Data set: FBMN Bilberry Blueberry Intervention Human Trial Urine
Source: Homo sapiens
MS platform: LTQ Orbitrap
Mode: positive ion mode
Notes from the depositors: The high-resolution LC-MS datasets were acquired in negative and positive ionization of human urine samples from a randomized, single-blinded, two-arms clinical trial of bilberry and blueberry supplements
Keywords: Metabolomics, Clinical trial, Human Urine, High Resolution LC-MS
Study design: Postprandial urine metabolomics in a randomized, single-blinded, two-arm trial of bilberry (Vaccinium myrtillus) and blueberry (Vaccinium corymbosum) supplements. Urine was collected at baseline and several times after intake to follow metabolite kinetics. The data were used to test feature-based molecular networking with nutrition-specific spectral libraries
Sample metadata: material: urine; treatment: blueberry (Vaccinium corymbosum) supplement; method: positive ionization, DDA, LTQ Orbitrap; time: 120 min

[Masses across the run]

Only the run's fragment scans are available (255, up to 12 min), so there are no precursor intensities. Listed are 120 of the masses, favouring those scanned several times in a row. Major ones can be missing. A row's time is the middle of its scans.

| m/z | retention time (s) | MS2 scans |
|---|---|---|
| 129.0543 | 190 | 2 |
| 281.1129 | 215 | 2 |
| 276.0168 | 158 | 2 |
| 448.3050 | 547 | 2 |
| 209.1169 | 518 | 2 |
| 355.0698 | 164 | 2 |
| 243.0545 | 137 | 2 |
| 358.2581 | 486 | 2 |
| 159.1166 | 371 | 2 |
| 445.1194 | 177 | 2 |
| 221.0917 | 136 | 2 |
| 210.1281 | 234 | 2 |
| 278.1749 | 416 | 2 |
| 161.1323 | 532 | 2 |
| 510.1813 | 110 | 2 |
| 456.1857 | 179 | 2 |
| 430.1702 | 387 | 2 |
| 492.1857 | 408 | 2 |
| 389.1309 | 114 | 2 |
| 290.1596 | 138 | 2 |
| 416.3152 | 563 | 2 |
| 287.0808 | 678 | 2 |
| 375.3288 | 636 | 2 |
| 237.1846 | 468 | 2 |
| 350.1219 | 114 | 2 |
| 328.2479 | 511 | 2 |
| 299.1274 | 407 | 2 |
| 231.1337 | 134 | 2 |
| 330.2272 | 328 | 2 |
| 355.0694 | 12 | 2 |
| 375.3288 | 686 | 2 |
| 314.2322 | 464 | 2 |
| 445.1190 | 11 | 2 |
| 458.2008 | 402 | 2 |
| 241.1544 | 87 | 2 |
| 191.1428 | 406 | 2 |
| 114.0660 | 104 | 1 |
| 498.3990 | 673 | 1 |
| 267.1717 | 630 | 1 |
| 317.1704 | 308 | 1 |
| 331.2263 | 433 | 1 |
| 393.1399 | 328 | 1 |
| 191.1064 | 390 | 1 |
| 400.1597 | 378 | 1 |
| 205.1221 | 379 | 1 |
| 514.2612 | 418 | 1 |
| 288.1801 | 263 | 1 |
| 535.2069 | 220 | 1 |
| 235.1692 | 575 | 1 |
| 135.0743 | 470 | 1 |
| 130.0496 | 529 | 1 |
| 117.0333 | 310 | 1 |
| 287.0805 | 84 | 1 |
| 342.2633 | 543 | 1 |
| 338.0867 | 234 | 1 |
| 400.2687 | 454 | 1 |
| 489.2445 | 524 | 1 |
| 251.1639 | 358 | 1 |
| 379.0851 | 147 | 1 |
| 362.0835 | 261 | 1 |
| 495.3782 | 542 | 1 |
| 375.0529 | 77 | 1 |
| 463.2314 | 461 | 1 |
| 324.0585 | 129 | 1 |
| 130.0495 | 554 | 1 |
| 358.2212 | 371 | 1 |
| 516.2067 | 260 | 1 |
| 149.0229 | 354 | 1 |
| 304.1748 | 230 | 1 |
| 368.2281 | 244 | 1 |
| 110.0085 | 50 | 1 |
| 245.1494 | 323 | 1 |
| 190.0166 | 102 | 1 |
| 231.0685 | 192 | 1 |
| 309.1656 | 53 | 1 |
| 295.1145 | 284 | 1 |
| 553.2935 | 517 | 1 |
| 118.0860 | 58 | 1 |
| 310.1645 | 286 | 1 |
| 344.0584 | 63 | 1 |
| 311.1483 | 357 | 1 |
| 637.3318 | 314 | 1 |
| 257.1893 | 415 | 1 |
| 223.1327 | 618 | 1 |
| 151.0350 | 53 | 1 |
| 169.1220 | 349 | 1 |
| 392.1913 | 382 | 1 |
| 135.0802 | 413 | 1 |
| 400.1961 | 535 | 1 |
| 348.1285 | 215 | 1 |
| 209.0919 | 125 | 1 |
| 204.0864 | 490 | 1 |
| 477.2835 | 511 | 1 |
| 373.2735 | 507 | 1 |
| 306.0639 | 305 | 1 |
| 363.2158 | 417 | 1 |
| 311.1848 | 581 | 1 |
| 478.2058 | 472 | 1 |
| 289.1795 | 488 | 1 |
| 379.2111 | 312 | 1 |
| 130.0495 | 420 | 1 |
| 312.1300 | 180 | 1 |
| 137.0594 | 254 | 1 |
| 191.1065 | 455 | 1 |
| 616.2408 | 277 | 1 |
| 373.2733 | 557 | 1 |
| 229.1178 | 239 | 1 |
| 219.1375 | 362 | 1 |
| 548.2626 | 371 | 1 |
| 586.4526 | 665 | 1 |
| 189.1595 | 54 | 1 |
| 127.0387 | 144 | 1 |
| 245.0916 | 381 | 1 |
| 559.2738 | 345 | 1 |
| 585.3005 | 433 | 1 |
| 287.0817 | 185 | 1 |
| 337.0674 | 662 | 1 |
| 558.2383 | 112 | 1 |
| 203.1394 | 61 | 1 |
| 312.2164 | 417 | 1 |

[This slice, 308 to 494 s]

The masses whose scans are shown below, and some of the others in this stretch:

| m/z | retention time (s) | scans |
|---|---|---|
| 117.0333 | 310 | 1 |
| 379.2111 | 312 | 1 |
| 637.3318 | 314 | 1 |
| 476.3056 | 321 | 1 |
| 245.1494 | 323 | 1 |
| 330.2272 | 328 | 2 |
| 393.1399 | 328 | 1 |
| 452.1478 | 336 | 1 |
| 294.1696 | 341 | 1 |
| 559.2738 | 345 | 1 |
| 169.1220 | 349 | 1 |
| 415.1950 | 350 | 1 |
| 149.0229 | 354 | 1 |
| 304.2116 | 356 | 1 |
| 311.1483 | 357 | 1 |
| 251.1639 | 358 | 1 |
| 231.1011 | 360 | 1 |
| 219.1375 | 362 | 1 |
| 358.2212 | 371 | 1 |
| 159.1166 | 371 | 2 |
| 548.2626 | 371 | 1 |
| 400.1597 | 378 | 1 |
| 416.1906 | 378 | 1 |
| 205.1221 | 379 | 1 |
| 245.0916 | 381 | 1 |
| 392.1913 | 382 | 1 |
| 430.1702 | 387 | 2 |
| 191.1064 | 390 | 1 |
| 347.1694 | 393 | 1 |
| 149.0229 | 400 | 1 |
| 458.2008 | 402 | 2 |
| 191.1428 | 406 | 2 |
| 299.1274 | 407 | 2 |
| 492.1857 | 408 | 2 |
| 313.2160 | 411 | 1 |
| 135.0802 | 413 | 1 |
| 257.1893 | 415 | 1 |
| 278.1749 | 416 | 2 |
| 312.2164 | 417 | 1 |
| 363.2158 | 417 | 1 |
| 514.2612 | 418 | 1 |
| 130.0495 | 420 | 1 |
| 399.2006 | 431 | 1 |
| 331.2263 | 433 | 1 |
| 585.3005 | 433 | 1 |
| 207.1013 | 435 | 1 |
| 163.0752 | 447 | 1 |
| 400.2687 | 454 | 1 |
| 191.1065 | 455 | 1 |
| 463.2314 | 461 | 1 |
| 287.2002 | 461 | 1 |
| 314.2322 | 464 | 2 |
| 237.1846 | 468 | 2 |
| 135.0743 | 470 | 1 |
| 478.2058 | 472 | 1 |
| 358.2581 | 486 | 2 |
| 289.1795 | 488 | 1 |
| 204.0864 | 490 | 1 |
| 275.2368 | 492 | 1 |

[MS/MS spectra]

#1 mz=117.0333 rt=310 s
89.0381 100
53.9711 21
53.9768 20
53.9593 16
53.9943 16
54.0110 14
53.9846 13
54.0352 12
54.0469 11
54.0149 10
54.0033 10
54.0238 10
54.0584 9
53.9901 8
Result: Losses from the precursor: CO to 89.0381. Ion formula probably C8H5O+. Some main peaks are unassigned, so the spectrum may be mixed.

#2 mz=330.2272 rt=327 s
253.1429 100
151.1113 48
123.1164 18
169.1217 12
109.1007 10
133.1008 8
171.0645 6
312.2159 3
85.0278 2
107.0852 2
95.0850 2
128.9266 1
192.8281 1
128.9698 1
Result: Fragments: 253.1429 C14H21O4+, 151.1113 C10H15O+, 123.1164 C9H15+. Ion formula C17H32NO5+; adduct and structure open. (p = 1.00) Class: Fatty Acyls.

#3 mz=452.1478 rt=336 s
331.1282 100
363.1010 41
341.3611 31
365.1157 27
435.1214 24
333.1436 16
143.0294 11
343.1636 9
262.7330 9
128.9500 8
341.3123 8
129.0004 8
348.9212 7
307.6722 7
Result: Losses from the precursor: NH3 to 435.1214. Assigned ions: 363.1010 C17H19N2O5S+, 331.1282 C17H19N2O5+. Ion formula probably C20H26N3O7S+. (p = 0.57)

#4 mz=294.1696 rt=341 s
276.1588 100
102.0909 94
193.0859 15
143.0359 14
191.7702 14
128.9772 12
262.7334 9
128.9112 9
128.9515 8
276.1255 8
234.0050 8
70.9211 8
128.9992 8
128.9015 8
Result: Fragments: 276.1588 C16H22NO3+, 193.0859 C11H13O3+, 102.0909 C5H12NO+. Ion formula C16H24NO4+; adduct and structure open. (p = 0.97)

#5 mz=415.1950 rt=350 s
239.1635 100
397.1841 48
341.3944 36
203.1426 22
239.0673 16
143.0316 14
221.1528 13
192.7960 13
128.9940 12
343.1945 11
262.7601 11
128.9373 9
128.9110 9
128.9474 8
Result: Losses from the precursor: H2O to 397.1841, C6H8O6 to 239.1635. Likely formula C20H30O9 ([M+H]+, ion C20H31O9+). This scan alone may not settle the call. (p = 0.72)

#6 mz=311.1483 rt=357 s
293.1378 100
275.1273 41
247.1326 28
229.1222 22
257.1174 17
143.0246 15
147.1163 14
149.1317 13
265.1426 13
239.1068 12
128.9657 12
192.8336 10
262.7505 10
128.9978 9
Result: Fragment formulas: 293.1378 C16H21O5+, 275.1273 C16H19O4+. Likely formula C16H22O6 ([M+H]+, ion C16H23O6+). (p = 0.82)

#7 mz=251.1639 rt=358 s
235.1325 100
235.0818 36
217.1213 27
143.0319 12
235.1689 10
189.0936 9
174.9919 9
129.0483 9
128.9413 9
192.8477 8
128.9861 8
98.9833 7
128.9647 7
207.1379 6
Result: Assigned ions: 235.1325 C14H19O3+, 217.1213 C14H17O2+. Ion formula C15H23O3+; adduct and structure open. (p = 0.93).
Possible structures for C15H22O3 [M+H]+ (probability): Gemfibrozil, Cc1ccc(C)c(OCCCC(C)(C)C(=O)O)c1 (0.24); none of these (0.76)

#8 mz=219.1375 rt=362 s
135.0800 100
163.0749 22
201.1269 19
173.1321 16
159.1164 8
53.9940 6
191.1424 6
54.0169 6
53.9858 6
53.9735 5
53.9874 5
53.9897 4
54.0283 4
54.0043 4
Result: Fragment formulas: 163.0749 C10H11O2+, 135.0800 C9H11O+. Ion formula C14H19O2+; adduct and structure open. (p = 0.99)

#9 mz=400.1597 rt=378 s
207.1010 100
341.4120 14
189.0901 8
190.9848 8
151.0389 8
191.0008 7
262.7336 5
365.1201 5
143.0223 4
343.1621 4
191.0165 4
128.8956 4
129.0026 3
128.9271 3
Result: Peaks explained: 207.1010 C12H15O3+, 189.0901 C12H13O2+, 151.0389 C8H7O3+. Likely formula C18H22O9 ([M+NH4]+, ion C18H26NO9+). (p = 0.81)

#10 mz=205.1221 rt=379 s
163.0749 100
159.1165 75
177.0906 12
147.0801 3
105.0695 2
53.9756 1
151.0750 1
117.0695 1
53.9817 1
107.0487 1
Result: Assigned ions: 177.0906 C11H13O2+, 163.0749 C10H11O2+, 159.1165 C12H15+. Ion formula C13H17O2+; adduct and structure open. (p = 1.00) Class: Phenylpropanoic acids.

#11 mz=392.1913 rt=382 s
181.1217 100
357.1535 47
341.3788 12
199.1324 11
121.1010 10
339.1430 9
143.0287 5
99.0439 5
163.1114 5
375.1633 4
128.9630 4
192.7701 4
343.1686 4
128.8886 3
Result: Losses from the precursor: H2O + NH3 to 357.1535. Fragment formulas: 357.1535 C17H25O8+, 199.1324 C11H19O3+, 181.1217 C11H17O2+. Likely formula C17H26O9 ([M+NH4]+, ion C17H30NO9+). (p = 0.81).
Possible structures for C17H26O9 [M+NH4]+ (probability): COC(=O)C1C(C=C(C)COC2OC(C(=O)O)C(O)C(O)C2O)C1(C)C (0.18); none of these (0.82)

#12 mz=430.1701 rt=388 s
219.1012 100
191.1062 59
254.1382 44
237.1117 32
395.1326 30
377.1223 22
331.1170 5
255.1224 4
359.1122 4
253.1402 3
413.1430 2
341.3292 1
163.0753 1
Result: Peaks explained: 219.1012 C13H15O3+, 191.1062 C12H15O2+. Ion formula C19H28NO10+; adduct and structure open. (p = 0.98)

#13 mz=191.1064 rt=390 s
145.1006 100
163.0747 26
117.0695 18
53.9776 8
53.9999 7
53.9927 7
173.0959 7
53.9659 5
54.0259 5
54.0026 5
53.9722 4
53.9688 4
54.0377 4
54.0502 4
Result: Losses from the precursor: C2H4 to 163.0747, CH2O2 to 145.1006. Assigned product ions: 163.0747 C10H11O2+, 145.1006 C11H13+. Likely formula C12H14O2 ([M+H]+, ion C12H15O2+). (p = 0.81)

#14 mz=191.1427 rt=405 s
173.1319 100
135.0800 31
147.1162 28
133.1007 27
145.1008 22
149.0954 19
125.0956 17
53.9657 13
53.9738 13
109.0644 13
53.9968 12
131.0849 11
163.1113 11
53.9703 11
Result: Fragments: 173.1319 C13H17+, 147.1162 C11H15+, 135.0800 C9H11O+. Ion formula C13H19O+; adduct and structure open. (p = 0.99)

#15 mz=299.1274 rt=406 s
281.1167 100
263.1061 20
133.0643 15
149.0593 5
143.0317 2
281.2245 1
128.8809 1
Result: Assigned ions: 281.1167 C18H17O3+, 263.1061 C18H15O2+, 149.0593 C9H9O2+, 133.0643 C9H9O+. Ion formula C18H19O4+; adduct and structure open. (p = 1.00)

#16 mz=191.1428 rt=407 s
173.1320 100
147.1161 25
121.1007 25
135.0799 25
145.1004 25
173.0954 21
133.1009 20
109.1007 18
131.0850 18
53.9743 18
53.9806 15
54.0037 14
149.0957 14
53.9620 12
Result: Fragments: 173.1320 C13H17+, 147.1161 C11H15+. Ion formula C13H19O+; adduct and structure open. (p = 1.00)

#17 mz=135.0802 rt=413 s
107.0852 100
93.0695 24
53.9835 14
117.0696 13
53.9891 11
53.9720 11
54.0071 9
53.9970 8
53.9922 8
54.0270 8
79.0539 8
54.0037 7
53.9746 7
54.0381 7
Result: Fragments: 107.0852 C8H11+, 93.0695 C7H9+. Ion formula C9H11O+; adduct and structure open. (p = 0.99)

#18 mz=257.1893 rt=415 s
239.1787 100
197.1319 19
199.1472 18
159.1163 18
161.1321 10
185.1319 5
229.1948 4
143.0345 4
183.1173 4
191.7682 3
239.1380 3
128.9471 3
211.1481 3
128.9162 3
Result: Assigned ions: 239.1787 C18H23+, 199.1472 C15H19+, 197.1319 C15H17+, 185.1319 C14H17+, 161.1321 C12H17+, 159.1163 C12H15+. Ion formula C18H25O+; adduct and structure open. (p = 1.00).
Possible structures for C18H24O [M+H]+ (probability): CC12CC=C3C4=C(CCCC4)CCC3C1CCC2=O (0.21); CC12CCC3C(C=C4C=CCCC43C)C1CCC2=O (0.05); Cc1ccc2c(c1)C1(C)CCCC(C)(C=O)C1CC2 (0.03); none of these (0.71)

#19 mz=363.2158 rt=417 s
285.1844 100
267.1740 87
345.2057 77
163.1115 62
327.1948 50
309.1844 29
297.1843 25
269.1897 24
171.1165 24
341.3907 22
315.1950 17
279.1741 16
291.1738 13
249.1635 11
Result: Fragments: 345.2057 C21H29O4+, 285.1844 C19H25O2+, 267.1740 C19H23O+, 163.1115 C11H15O+. Ion formula C21H31O5+; adduct and structure open. (p = 1.00) Class: Steroids and steroid derivatives.

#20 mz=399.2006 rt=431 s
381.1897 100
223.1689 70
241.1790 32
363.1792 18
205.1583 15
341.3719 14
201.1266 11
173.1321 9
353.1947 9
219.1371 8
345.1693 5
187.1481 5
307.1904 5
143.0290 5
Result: Fragment formulas: 381.1897 C20H29O7+, 241.1790 C14H25O3+, 223.1689 C14H23O2+. Likely formula C20H30O8 ([M+H]+, ion C20H31O8+). (p = 0.71)

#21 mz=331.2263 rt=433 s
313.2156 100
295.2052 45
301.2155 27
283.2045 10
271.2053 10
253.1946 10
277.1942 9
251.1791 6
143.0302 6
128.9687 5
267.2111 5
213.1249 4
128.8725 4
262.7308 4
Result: Assigned ions: 313.2156 C21H29O2+, 301.2155 C20H29O2+, 295.2052 C21H27O+. Ion formula C21H31O3+; adduct and structure open. (p = 1.00) Class: Steroids and steroid derivatives.

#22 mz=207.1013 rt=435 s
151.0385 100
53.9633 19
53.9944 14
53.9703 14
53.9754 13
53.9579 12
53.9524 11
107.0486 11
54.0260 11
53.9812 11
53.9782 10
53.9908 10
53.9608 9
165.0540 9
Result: Losses from the precursor: C4H8 to 151.0385. Fragment formulas: 165.0540 C9H9O3+, 151.0385 C8H7O3+, 107.0486 C7H7O+. Likely formula C12H14O3 ([M+H]+, ion C12H15O3+). Some main peaks are unassigned, so the spectrum may be mixed.

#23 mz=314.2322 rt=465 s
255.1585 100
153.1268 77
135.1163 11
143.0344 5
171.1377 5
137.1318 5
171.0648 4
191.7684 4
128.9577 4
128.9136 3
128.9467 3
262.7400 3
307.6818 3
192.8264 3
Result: Fragment formulas: 255.1585 C14H23O4+, 171.1377 C10H19O2+, 171.0648 C8H11O4+, 153.1268 C10H17O+, 137.1318 C10H17+, 135.1163 C10H15+. Ion formula C17H32NO4+; adduct and structure open. (p = 1.00) Class: Fatty Acyls.

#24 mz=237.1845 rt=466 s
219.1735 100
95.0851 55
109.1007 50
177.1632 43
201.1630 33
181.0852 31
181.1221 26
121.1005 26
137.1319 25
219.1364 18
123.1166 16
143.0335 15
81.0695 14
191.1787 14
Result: Peaks explained: 219.1735 C15H23O+, 177.1632 C13H21+, 109.1007 C8H13+, 95.0851 C7H11+. Ion formula C15H25O2+; adduct and structure open. (p = 1.00)

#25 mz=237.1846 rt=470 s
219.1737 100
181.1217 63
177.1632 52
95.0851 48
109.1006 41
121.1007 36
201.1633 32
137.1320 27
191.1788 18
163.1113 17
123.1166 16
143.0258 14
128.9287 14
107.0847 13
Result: Assigned ions: 219.1737 C15H23O+, 181.1217 C11H17O2+. Ion formula C15H25O2+; adduct and structure open. (p = 1.00)

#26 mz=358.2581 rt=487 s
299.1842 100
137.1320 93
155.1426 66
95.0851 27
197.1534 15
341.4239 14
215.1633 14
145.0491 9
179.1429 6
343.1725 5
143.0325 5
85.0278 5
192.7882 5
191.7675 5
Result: Assigned product ions: 299.1842 C16H27O5+, 155.1426 C10H19O+, 137.1320 C10H17+. Ion formula C19H36NO5+; adduct and structure open. (p = 0.99)

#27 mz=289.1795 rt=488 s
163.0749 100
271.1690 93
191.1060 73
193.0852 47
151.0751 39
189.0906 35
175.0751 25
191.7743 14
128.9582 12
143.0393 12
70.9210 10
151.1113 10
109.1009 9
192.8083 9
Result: Ion formula C18H25O3+; adduct and structure open. (p = 0.99)

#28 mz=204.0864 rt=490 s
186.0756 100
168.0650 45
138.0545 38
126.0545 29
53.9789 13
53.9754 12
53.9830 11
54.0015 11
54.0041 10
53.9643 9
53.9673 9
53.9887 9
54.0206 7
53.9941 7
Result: Fragment formulas: 186.0756 C8H12NO4+, 168.0650 C8H10NO3+. Ion formula C8H14NO5+; adduct and structure open. (p = 1.00)

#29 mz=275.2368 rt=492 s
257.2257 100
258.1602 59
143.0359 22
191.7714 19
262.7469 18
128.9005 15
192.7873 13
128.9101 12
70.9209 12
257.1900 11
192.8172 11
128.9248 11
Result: Losses from the precursor: H2O to 257.2257. Ion formula probably C19H31O+. Some main peaks are unassigned, so the spectrum may be mixed.

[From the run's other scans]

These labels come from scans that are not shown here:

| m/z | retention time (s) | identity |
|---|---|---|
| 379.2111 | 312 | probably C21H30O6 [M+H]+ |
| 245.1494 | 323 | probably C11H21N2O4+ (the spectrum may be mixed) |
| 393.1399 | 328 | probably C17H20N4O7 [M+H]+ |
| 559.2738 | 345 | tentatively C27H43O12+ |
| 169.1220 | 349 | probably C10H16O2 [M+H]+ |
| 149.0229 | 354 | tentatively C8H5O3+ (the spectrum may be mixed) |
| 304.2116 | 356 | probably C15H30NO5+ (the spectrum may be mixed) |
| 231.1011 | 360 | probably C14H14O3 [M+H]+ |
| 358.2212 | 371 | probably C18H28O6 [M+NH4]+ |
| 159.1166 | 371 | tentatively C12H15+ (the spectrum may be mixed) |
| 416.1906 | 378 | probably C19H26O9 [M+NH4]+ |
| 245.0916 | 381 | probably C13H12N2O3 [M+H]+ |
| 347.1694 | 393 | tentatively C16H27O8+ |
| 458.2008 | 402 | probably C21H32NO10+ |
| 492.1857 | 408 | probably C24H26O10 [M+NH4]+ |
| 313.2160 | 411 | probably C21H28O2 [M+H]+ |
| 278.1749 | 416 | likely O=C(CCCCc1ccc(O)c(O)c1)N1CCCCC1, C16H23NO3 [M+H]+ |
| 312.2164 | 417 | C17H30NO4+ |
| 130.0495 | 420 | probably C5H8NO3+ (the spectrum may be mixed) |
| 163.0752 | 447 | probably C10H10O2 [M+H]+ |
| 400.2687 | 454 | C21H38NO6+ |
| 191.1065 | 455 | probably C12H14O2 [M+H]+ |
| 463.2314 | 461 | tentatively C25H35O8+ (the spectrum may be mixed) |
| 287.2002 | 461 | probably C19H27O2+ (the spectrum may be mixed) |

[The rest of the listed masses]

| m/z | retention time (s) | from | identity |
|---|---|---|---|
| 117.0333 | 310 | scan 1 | tentatively C8H5O+ (the spectrum may be mixed) |
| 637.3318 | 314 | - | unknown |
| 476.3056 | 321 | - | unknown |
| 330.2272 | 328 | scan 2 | C17H32NO5+ |
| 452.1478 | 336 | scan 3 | tentatively C20H26N3O7S+ |
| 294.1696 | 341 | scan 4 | C16H24NO4+ |
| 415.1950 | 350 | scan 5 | probably C20H30O9 [M+H]+ |
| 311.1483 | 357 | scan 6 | probably C16H22O6 [M+H]+ |
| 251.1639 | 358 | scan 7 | C15H23O3+ |
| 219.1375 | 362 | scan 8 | C14H19O2+ |
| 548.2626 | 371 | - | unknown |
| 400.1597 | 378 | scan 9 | probably C18H22O9 [M+NH4]+ |
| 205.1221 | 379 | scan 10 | C13H17O2+ |
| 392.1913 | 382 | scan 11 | probably C17H26O9 [M+NH4]+ |
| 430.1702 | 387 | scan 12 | C19H28NO10+ |
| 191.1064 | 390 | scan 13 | probably C12H14O2 [M+H]+ |
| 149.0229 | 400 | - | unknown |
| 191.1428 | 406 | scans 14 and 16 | C13H19O+ |
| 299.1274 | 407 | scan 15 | C18H19O4+ |
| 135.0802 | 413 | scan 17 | C9H11O+ |
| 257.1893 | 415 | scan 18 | C18H25O+ |
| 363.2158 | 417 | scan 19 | C21H31O5+ |
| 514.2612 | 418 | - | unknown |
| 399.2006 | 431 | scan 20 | probably C20H30O8 [M+H]+ |
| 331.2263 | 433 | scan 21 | C21H31O3+ |
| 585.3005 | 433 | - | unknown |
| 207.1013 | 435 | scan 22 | probably C12H14O3 [M+H]+ (the spectrum may be mixed) |
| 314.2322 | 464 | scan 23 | C17H32NO4+ |
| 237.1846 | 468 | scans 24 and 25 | C15H25O2+ |
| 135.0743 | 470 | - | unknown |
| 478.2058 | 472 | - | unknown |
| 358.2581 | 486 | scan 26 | C19H36NO5+ |
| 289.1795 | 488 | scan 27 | C18H25O3+ |
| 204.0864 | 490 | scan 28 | C8H14NO5+ |
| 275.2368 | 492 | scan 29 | tentatively C19H31O+ (the spectrum may be mixed) |